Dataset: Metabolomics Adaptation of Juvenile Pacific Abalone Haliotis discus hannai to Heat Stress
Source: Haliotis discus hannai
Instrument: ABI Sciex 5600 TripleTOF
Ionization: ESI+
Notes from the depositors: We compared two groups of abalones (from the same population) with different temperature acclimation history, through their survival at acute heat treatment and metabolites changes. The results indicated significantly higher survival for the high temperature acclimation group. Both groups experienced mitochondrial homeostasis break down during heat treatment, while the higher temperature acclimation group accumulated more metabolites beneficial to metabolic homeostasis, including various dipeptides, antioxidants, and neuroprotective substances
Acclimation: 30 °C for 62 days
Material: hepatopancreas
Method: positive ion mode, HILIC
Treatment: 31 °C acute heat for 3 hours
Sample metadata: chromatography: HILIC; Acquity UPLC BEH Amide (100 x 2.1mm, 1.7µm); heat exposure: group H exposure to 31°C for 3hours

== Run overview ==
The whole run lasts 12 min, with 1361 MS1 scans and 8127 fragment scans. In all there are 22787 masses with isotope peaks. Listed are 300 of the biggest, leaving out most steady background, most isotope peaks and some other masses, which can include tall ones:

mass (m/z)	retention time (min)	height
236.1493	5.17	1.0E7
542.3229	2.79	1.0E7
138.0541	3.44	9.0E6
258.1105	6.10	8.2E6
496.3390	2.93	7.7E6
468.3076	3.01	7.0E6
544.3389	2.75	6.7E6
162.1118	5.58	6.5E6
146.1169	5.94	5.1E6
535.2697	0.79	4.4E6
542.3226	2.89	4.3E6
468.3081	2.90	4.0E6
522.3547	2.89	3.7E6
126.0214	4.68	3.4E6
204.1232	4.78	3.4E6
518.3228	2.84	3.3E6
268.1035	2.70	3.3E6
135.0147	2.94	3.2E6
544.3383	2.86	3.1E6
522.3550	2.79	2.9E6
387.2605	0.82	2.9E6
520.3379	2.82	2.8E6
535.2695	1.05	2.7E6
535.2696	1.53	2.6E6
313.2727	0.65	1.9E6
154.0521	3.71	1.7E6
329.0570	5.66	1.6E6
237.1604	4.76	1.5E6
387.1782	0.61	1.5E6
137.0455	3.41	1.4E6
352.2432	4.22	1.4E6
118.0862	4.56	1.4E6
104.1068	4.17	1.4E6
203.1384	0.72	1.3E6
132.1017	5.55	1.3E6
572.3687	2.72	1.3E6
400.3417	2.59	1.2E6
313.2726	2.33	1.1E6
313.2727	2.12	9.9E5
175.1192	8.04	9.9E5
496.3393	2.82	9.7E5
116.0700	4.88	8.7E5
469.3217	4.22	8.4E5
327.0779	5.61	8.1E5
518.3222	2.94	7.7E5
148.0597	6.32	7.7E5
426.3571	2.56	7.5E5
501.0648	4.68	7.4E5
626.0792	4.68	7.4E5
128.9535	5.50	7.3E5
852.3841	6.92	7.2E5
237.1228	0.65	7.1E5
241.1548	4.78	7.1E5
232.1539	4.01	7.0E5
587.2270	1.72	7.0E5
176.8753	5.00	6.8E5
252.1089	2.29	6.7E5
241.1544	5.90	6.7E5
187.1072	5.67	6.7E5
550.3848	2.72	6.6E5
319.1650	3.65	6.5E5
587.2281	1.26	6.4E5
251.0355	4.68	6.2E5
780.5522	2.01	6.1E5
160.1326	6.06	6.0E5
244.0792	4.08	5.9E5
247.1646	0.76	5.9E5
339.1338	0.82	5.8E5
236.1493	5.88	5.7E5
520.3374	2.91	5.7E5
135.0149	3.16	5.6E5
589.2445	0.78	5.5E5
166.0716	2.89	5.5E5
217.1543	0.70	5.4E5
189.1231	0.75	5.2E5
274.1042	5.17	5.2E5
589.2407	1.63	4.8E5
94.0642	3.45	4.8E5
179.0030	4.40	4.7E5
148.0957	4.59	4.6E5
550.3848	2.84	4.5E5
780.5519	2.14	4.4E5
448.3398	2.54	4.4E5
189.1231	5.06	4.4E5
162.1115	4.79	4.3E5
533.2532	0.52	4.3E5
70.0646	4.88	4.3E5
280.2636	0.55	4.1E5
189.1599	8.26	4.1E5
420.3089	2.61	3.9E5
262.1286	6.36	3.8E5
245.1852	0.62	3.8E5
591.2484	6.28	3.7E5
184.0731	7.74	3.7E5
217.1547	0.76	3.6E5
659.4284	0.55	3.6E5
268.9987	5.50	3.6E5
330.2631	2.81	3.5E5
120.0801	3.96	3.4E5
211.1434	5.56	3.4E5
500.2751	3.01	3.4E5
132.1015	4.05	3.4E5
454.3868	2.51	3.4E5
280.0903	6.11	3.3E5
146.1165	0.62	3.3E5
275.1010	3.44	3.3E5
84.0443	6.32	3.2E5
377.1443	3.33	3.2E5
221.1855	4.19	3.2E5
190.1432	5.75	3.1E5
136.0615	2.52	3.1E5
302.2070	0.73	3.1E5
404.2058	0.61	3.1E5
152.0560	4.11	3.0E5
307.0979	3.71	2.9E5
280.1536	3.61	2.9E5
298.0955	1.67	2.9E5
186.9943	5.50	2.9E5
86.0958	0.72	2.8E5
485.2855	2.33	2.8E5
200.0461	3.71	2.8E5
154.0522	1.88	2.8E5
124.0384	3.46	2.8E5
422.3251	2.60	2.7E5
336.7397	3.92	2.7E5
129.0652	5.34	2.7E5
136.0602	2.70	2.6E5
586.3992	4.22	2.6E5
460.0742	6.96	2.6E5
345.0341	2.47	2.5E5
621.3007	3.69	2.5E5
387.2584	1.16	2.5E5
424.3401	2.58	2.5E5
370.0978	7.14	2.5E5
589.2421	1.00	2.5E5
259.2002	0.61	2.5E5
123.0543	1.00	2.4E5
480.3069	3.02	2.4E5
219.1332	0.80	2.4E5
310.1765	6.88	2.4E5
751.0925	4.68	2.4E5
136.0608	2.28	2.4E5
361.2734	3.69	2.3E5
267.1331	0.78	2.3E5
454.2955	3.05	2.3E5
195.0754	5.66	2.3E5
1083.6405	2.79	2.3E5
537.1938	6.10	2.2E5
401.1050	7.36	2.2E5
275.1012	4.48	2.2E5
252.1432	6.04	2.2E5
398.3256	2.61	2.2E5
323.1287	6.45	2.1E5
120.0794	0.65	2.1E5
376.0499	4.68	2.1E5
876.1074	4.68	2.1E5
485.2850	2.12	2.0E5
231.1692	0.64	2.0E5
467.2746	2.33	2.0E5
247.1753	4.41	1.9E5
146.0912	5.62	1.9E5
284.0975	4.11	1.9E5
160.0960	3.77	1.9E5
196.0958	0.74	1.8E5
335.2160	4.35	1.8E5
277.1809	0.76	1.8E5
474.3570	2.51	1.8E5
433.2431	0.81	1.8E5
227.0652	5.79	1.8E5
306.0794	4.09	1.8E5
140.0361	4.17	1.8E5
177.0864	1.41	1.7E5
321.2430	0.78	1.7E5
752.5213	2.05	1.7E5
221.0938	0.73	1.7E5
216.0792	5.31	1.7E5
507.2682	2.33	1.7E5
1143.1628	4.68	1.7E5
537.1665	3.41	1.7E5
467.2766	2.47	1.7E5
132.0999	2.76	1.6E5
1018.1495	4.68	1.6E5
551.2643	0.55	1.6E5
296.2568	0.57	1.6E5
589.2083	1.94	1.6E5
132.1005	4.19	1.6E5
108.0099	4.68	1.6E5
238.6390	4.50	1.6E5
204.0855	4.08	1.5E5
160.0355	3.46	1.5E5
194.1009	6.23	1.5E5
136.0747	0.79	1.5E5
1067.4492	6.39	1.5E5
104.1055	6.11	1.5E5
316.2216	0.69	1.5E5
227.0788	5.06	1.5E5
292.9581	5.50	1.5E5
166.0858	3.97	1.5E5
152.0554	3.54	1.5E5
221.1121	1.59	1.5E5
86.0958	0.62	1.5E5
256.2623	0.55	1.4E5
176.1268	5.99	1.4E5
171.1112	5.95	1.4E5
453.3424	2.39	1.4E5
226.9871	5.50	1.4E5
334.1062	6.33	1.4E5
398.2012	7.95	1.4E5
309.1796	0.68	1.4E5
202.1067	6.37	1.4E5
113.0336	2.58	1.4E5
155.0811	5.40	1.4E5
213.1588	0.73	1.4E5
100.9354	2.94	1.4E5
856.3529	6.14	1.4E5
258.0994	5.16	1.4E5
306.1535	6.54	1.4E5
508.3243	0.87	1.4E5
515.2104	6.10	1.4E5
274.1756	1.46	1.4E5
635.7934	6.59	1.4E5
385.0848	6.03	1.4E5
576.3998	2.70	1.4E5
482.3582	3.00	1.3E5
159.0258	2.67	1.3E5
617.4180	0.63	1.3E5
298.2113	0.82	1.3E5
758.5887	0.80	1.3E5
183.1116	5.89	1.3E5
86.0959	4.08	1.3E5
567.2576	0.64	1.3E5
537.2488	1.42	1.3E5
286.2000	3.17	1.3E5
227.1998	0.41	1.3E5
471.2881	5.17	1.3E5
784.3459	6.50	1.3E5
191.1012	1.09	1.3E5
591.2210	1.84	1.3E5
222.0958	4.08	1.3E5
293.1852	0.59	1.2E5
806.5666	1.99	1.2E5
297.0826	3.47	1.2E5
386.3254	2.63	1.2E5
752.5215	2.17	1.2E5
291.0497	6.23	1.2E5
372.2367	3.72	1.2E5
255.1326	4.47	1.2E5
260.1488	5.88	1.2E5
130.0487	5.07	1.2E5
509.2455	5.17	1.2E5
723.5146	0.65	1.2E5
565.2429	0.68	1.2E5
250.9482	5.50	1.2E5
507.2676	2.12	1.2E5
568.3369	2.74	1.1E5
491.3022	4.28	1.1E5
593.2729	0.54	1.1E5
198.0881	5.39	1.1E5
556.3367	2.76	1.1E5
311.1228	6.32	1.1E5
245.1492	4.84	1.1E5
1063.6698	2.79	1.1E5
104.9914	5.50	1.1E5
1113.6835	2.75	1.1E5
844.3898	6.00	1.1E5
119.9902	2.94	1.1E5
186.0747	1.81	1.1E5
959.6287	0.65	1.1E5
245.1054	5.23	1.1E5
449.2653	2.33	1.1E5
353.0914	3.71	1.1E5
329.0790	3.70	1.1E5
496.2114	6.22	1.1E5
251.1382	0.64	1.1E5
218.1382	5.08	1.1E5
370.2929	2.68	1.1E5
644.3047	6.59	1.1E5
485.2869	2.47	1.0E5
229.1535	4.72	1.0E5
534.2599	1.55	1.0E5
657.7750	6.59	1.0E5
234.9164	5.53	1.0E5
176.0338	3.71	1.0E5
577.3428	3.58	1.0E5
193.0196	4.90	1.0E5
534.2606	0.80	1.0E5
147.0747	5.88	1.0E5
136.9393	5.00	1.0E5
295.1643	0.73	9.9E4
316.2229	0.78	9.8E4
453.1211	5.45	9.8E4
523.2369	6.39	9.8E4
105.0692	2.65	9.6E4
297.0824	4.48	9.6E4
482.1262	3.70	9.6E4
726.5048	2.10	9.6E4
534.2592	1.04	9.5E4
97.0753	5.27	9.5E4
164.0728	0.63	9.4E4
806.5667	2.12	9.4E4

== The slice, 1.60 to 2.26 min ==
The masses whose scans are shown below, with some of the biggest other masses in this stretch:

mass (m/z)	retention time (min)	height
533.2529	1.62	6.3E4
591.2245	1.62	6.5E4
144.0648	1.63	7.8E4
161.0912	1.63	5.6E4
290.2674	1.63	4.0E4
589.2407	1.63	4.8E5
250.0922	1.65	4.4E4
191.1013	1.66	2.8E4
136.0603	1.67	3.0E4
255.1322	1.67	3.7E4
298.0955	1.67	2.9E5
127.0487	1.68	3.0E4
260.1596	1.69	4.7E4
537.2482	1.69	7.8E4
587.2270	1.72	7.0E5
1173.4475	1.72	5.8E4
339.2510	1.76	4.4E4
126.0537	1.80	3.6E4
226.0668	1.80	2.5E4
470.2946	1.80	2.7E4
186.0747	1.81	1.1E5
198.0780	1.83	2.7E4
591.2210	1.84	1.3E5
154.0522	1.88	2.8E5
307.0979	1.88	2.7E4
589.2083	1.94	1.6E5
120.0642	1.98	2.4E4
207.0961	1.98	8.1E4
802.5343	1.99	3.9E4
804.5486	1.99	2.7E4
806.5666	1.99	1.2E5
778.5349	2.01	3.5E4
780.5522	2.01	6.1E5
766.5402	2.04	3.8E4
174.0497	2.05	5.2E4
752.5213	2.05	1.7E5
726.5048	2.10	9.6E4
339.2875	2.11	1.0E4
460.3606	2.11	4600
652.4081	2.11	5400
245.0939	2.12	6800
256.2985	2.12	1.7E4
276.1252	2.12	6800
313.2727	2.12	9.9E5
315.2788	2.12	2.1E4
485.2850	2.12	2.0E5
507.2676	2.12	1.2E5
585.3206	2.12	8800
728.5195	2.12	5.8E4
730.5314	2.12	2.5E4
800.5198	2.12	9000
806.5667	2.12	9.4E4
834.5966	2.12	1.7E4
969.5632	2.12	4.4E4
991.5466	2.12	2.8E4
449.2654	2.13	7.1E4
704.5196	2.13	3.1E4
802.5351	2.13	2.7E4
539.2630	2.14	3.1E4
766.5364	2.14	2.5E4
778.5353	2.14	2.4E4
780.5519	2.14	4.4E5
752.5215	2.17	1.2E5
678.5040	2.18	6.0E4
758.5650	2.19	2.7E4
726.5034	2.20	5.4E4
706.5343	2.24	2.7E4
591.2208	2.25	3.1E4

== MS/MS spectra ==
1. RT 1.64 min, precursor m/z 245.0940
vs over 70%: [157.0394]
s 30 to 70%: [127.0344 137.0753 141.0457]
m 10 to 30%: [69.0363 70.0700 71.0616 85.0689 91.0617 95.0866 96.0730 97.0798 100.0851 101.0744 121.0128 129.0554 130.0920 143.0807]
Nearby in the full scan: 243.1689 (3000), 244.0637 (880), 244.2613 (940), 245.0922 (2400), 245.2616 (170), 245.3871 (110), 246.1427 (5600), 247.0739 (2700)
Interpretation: By mass alone: 95.0866 C7H11+, 71.0616 C3H7N2+.

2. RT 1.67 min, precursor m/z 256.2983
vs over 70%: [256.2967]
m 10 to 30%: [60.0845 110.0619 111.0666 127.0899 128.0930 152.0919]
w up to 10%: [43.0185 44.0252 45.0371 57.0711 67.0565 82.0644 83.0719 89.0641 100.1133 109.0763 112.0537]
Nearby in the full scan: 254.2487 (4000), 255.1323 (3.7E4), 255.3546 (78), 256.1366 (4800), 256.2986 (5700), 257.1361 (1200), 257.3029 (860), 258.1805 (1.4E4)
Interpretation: By mass alone: 43.0185 C2H3O+.

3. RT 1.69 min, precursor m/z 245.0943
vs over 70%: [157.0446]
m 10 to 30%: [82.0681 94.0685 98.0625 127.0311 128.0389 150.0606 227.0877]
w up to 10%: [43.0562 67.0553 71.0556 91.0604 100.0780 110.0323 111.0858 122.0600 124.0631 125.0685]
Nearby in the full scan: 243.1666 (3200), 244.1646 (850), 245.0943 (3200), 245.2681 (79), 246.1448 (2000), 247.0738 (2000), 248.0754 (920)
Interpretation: Formula candidates: C10H17N2O3S+, score 0.72. The first would be C10H16N2O3S as [M+H]+. If C10H17N2O3S+: fragment formulas: 227.0877 C10H15N2O2S+, 157.0446 C6H9N2OS+, 150.0606 C5H12NO2S+, 122.0600 C7H8NO+, 100.0780 C5H10NO+, 67.0553 C5H7+. Precursor loses H2O to 227.0877.

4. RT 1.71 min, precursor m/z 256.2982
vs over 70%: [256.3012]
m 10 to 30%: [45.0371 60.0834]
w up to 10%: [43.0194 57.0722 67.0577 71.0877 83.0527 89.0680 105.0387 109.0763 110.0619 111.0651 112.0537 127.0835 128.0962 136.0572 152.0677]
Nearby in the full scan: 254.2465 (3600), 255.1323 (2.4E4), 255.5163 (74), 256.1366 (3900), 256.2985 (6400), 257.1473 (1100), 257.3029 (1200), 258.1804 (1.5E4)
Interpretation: Tentative composition C17H38N+. A better scan would help confirm this.

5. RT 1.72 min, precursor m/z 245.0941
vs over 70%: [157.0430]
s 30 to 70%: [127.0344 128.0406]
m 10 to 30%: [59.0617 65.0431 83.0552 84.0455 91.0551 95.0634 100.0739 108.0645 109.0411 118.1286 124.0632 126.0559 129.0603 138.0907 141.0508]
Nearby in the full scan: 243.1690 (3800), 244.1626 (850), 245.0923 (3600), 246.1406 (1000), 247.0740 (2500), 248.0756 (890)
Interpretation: Formula candidates: C10H17N2O3S+, score 0.30. By mass alone: 91.0551 C7H7+, 84.0455 C4H6NO+, 59.0617 C2H7N2+.

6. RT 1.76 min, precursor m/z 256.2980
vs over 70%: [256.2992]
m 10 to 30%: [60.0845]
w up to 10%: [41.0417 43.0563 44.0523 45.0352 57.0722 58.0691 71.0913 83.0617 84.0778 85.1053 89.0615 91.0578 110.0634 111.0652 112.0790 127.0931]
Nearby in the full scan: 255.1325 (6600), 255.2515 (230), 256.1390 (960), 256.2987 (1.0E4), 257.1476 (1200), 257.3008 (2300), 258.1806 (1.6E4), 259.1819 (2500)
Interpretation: By mass alone: 45.0352 C2H5O+.

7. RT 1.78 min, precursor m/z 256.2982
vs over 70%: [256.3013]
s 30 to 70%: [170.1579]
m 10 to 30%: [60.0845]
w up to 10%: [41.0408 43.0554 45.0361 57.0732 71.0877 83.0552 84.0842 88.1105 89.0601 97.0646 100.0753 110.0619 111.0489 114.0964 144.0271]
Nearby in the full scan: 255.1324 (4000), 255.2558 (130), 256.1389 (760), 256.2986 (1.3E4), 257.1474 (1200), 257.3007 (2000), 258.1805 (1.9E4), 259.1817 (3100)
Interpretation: Tentative composition C17H38N+. A better scan would help confirm this.

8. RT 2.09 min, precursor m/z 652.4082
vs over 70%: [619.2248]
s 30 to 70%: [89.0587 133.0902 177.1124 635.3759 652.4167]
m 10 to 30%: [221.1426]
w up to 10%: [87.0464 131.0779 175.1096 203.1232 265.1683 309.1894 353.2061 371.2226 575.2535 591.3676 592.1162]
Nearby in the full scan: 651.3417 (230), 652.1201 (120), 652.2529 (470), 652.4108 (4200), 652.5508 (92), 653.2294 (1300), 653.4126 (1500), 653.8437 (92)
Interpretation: Tentative composition C28H62NO15+.

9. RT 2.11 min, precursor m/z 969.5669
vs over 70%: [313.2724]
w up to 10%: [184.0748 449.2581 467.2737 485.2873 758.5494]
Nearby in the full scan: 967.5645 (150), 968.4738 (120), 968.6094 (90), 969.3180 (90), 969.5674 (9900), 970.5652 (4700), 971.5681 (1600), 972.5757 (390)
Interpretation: The ion is C44H91O18P2+. This ion alone may not settle the call.

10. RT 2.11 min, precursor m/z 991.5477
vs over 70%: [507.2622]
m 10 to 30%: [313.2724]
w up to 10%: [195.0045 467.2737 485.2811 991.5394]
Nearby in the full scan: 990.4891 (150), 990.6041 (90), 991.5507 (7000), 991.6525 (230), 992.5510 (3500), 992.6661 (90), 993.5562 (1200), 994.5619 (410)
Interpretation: Likely the lipid LPG 16:0 (C22H45O9P, [2M+Na]+). This ion alone may not settle the call. Confidence 0.82.

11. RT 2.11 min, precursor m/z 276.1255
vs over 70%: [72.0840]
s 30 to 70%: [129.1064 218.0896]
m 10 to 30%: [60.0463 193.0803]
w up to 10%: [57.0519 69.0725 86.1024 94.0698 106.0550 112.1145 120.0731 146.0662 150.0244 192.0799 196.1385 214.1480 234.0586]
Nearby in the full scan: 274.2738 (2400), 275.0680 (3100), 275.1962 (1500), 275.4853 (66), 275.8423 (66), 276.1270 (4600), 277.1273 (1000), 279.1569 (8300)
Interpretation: By mass alone: 112.1145 C7H14N+, 60.0463 C2H6NO+.

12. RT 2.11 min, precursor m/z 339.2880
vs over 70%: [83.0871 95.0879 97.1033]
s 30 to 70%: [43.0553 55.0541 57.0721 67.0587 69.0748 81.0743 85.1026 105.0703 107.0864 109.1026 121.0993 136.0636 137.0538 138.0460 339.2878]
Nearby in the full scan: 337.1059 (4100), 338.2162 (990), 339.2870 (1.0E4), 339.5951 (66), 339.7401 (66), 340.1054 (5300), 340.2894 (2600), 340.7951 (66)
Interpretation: The ion is C21H39O3+. Possibly formed in the source. Some main peaks are unassigned, so the spectrum may be mixed.

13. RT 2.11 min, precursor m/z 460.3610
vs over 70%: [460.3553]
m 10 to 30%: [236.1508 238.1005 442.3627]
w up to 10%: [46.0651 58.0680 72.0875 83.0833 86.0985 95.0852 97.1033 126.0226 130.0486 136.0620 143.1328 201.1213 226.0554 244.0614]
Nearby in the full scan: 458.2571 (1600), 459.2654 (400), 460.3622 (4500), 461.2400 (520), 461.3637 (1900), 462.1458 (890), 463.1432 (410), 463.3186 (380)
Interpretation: By mass alone: 97.1033 C7H13+, 86.0985 C5H12N+, 46.0651 C2H8N+.

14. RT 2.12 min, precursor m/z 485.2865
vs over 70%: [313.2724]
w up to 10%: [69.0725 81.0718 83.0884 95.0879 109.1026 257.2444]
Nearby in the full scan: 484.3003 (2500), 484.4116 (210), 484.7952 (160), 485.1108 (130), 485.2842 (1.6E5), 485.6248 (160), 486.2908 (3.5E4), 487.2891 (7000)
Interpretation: Elutes with scan 10, and the two masses fit one molecule, C22H45O9P, as [2M+Na]+ there and [M+H]+ here. The ion is then C22H46O9P+.

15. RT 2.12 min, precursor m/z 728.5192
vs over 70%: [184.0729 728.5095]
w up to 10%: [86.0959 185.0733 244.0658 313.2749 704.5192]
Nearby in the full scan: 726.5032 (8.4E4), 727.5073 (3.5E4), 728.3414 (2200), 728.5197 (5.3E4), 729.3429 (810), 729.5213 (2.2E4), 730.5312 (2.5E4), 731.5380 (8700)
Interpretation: [M+H]+ of PC 32:3, C40H74NO8P (rule-based lipid annotation). Sum composition; the individual chains are not resolved.
Peak formulas, by exact mass:
313.2749: C19H37O3+

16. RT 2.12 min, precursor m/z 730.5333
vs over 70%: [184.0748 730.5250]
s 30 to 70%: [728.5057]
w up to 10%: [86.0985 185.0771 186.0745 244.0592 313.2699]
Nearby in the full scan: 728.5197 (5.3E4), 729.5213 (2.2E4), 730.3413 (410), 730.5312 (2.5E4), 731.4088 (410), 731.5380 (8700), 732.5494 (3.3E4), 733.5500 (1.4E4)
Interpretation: phosphatidylcholine; PC 32:2; C40H76NO8P; [M+H]+.
Peak formulas, by exact mass:
184.0748: C5H15NO4P+

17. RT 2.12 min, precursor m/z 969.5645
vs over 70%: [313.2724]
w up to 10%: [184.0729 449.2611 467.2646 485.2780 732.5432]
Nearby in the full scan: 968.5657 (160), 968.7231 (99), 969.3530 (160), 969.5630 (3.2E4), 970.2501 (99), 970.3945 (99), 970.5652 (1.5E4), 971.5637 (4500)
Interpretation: Appears at about the same time as scan 10, and together they fit one molecule, C22H45O9P, as [2M+Na]+ there and [2M+H]+ here. That would make the ion C44H91O18P2+.

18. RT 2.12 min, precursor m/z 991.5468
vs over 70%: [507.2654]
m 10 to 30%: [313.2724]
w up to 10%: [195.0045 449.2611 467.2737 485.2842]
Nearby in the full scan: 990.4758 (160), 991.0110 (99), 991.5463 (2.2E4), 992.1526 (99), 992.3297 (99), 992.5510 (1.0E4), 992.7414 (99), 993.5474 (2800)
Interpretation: Likely the lipid LPG 16:0 (C22H45O9P, [2M+Na]+). This ion alone may not settle the call. Confidence 0.82.

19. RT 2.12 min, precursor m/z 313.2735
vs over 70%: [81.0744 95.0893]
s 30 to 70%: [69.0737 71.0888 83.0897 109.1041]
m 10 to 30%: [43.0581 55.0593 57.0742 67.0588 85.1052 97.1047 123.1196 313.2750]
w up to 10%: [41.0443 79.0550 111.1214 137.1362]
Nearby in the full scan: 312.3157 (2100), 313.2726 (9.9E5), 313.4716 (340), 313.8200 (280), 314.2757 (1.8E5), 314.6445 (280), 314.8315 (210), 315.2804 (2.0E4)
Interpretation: Tentative composition C19H37O3+. This spectrum alone may not be enough to confirm it. Some main peaks are unassigned, so the spectrum may be mixed.

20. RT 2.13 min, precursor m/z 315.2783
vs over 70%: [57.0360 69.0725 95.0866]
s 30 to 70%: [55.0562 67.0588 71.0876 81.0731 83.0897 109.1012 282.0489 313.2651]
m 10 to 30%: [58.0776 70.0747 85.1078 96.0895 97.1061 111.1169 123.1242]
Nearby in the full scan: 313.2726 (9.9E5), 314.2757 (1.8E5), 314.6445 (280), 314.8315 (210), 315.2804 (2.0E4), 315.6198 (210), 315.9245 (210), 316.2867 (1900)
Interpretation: By mass alone: 111.1169 C8H15+, 95.0866 C7H11+, 71.0876 C5H11+, 55.0562 C4H7+.

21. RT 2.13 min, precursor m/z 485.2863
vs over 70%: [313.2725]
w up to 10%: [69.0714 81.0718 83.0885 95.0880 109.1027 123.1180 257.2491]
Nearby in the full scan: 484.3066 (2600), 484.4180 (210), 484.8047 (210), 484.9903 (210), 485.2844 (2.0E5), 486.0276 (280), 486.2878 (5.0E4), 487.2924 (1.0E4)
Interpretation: Appears at about the same time as scan 10, and the two masses fit one molecule, C22H45O9P, as [2M+Na]+ there and [M+H]+ here. The ion is then C22H46O9P+.

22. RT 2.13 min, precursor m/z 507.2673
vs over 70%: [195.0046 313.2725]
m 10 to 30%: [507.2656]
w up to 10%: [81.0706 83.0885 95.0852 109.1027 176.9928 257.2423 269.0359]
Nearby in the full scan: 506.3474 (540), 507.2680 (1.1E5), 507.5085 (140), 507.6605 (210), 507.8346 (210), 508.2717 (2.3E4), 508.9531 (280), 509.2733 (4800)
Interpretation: Comes out with scan 10, and together they fit one molecule, C22H45O9P, as [2M+Na]+ there and [M+Na]+ here. Likely the lipid LPG 16:0 (C22H45O9P, [M+Na]+). Confidence 0.88.
Peak formulas, by exact mass:
195.0046: C3H9NaO6P+

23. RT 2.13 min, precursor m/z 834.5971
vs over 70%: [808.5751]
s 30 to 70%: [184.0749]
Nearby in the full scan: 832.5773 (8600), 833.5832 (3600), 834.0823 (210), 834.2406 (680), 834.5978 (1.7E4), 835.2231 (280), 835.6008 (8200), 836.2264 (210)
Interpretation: Tentative composition C48H85NO8P+.

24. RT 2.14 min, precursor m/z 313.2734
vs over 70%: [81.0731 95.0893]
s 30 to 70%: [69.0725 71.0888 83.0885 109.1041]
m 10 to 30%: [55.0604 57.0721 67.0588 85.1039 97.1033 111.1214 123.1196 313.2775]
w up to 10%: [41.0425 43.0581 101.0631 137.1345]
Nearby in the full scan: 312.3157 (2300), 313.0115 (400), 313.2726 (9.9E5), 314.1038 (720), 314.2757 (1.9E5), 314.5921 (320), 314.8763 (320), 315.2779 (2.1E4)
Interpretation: Tentative composition C19H37O3+. This spectrum alone may not be enough to confirm it. Some main peaks are unassigned, so the spectrum may be mixed.

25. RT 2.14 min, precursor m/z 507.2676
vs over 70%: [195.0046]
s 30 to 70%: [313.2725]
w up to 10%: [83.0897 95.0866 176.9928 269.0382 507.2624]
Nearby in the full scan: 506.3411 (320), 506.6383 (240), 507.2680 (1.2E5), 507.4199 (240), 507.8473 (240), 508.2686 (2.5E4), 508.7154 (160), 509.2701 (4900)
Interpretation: Appears at about the same time as scan 10, and the two masses fit one molecule, C22H45O9P, as [2M+Na]+ there and [M+Na]+ here. Likely the lipid LPG 16:0 (C22H45O9P, [M+Na]+). Confidence 0.89.
Peak formulas, by exact mass:
195.0046: C3H9NaO6P+

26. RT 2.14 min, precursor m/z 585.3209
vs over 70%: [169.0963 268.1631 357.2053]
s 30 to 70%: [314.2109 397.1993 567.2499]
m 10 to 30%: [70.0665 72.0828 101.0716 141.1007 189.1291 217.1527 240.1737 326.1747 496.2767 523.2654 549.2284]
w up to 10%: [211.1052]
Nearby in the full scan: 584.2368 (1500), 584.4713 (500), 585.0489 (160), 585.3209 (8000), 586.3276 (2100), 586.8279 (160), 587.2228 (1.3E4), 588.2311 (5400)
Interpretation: By mass alone: 101.0716 C4H9N2O+, 72.0828 C4H10N+, 70.0665 C4H8N+.

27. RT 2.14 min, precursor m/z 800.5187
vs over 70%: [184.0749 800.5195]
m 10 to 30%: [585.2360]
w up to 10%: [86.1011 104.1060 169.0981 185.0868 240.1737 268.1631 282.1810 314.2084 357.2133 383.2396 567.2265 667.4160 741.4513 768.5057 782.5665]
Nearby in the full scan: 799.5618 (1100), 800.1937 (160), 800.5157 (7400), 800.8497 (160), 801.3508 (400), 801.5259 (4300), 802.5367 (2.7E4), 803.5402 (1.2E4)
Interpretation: Tentative composition C44H76NNaO8P+. Confidence 0.88. Class: Glycerophospholipids. This ion alone may not settle the call.
Peak formulas, by exact mass:
800.5195: C44H76NNaO8P+ precursor
768.5057: C43H72NNaO7P+ (CH4O lost)
741.4513: C41H67NaO8P+ (C3H9N lost)
667.4160: C38H61NaO6P+ (C6H15NO2 lost)

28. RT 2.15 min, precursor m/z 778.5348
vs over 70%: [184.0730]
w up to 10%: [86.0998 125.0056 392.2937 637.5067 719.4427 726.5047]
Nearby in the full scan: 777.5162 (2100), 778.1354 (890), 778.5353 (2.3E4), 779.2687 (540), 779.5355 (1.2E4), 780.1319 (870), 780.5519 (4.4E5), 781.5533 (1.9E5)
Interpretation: Fragments are those of a phosphatidylcholine. Mass fits PC 36:6, C44H76NO8P, as [M+H]+.

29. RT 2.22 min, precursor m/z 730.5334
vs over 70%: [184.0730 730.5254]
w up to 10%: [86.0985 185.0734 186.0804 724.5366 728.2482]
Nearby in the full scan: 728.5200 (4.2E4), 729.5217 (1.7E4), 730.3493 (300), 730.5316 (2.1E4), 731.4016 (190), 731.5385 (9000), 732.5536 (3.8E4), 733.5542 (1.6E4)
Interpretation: phosphatidylcholine; PC 32:2; C40H76NO8P; [M+H]+. Only the total of carbons and double bonds is known.
Peak formulas, by exact mass:
184.0730: C5H15NO4P+

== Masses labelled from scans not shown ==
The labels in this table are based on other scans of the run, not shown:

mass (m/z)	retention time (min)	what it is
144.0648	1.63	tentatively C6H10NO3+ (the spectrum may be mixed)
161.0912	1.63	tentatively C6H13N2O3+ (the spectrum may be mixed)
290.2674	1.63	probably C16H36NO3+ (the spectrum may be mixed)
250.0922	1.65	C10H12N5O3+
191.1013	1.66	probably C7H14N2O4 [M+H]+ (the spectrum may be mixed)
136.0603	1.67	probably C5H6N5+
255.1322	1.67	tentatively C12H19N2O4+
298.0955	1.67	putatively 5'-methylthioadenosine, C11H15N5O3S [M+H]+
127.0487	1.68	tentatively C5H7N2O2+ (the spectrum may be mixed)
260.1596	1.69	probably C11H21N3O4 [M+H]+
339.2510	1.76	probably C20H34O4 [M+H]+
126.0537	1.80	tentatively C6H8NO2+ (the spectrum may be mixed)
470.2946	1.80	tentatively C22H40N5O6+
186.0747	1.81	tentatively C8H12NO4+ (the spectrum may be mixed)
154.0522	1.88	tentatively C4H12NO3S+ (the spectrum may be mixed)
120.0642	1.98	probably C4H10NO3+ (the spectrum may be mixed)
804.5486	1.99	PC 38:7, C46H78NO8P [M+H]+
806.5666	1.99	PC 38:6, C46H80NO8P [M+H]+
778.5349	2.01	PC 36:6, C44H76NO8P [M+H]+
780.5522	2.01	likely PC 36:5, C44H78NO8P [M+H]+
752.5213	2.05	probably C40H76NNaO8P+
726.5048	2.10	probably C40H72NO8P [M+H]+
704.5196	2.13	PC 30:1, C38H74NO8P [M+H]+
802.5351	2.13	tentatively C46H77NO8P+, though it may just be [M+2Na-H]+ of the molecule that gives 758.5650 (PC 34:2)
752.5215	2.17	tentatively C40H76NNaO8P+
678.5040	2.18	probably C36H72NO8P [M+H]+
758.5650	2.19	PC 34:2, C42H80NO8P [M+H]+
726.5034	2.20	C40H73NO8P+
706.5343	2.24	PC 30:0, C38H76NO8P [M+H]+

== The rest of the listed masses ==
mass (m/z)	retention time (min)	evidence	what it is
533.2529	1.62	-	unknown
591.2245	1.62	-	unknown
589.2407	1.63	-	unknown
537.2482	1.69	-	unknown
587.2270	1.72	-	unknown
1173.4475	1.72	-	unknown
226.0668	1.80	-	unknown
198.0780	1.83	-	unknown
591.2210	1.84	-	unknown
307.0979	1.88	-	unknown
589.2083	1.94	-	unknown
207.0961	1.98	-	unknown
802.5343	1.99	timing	probably [M+Na]+ of the molecule that gives 780.5522 (likely PC 36:5)
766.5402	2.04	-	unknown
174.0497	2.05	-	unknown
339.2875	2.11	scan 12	probably C21H39O3+ (the spectrum may be mixed)
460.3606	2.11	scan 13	unknown
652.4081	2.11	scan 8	tentatively C28H62NO15+
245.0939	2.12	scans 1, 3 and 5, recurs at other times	unknown (perhaps background, or a peak's tail)
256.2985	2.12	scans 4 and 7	tentatively C17H38N+
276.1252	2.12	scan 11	unknown
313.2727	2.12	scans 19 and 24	tentatively C19H37O3+ (the spectrum may be mixed)
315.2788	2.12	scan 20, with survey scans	probably an isotope peak of 313.2727
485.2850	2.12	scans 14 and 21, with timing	probably [M+H]+ of the molecule that gives 507.2676 (likely LPG 16:0)
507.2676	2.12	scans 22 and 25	likely LPG 16:0, C22H45O9P [M+Na]+
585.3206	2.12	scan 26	unknown
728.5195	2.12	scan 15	PC 32:3, C40H74NO8P [M+H]+
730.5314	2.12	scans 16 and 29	PC 32:2, C40H76NO8P [M+H]+
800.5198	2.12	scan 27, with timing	probably [M+Na]+ of the molecule that gives 778.5353 (PC 36:6)
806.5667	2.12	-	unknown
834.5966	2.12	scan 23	tentatively C48H85NO8P+
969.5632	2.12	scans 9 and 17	probably C44H91O18P2+
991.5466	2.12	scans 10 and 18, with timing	probably [2M+Na]+ of the molecule that gives 507.2676 (likely LPG 16:0)
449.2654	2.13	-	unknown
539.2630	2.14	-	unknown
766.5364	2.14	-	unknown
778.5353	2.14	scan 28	PC 36:6, C44H76NO8P [M+H]+
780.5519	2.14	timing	probably [M+Na]+ of the molecule that gives 758.5650 (PC 34:2)
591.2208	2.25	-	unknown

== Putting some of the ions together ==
- At 2.01 min, 2 masses probably come from one molecule, likely PC 36:5 (C44H78NO8P): 780.5522 [M+H]+ and 802.5343 [M+Na]+.
- At 2.12 min, 3 masses probably come from one molecule, likely LPG 16:0 (C22H45O9P): 507.2676 [M+Na]+, 485.2850 [M+H]+ and 991.5466 [2M+Na]+.
- At 2.14 min, 2 masses probably come from one molecule, PC 36:6 (C44H76NO8P): 778.5353 [M+H]+ and 800.5198 [M+Na]+.
- At 2.19 min, 2 masses probably come from one molecule, PC 34:2 (C42H80NO8P): 758.5650 [M+H]+ and 780.5519 [M+Na]+.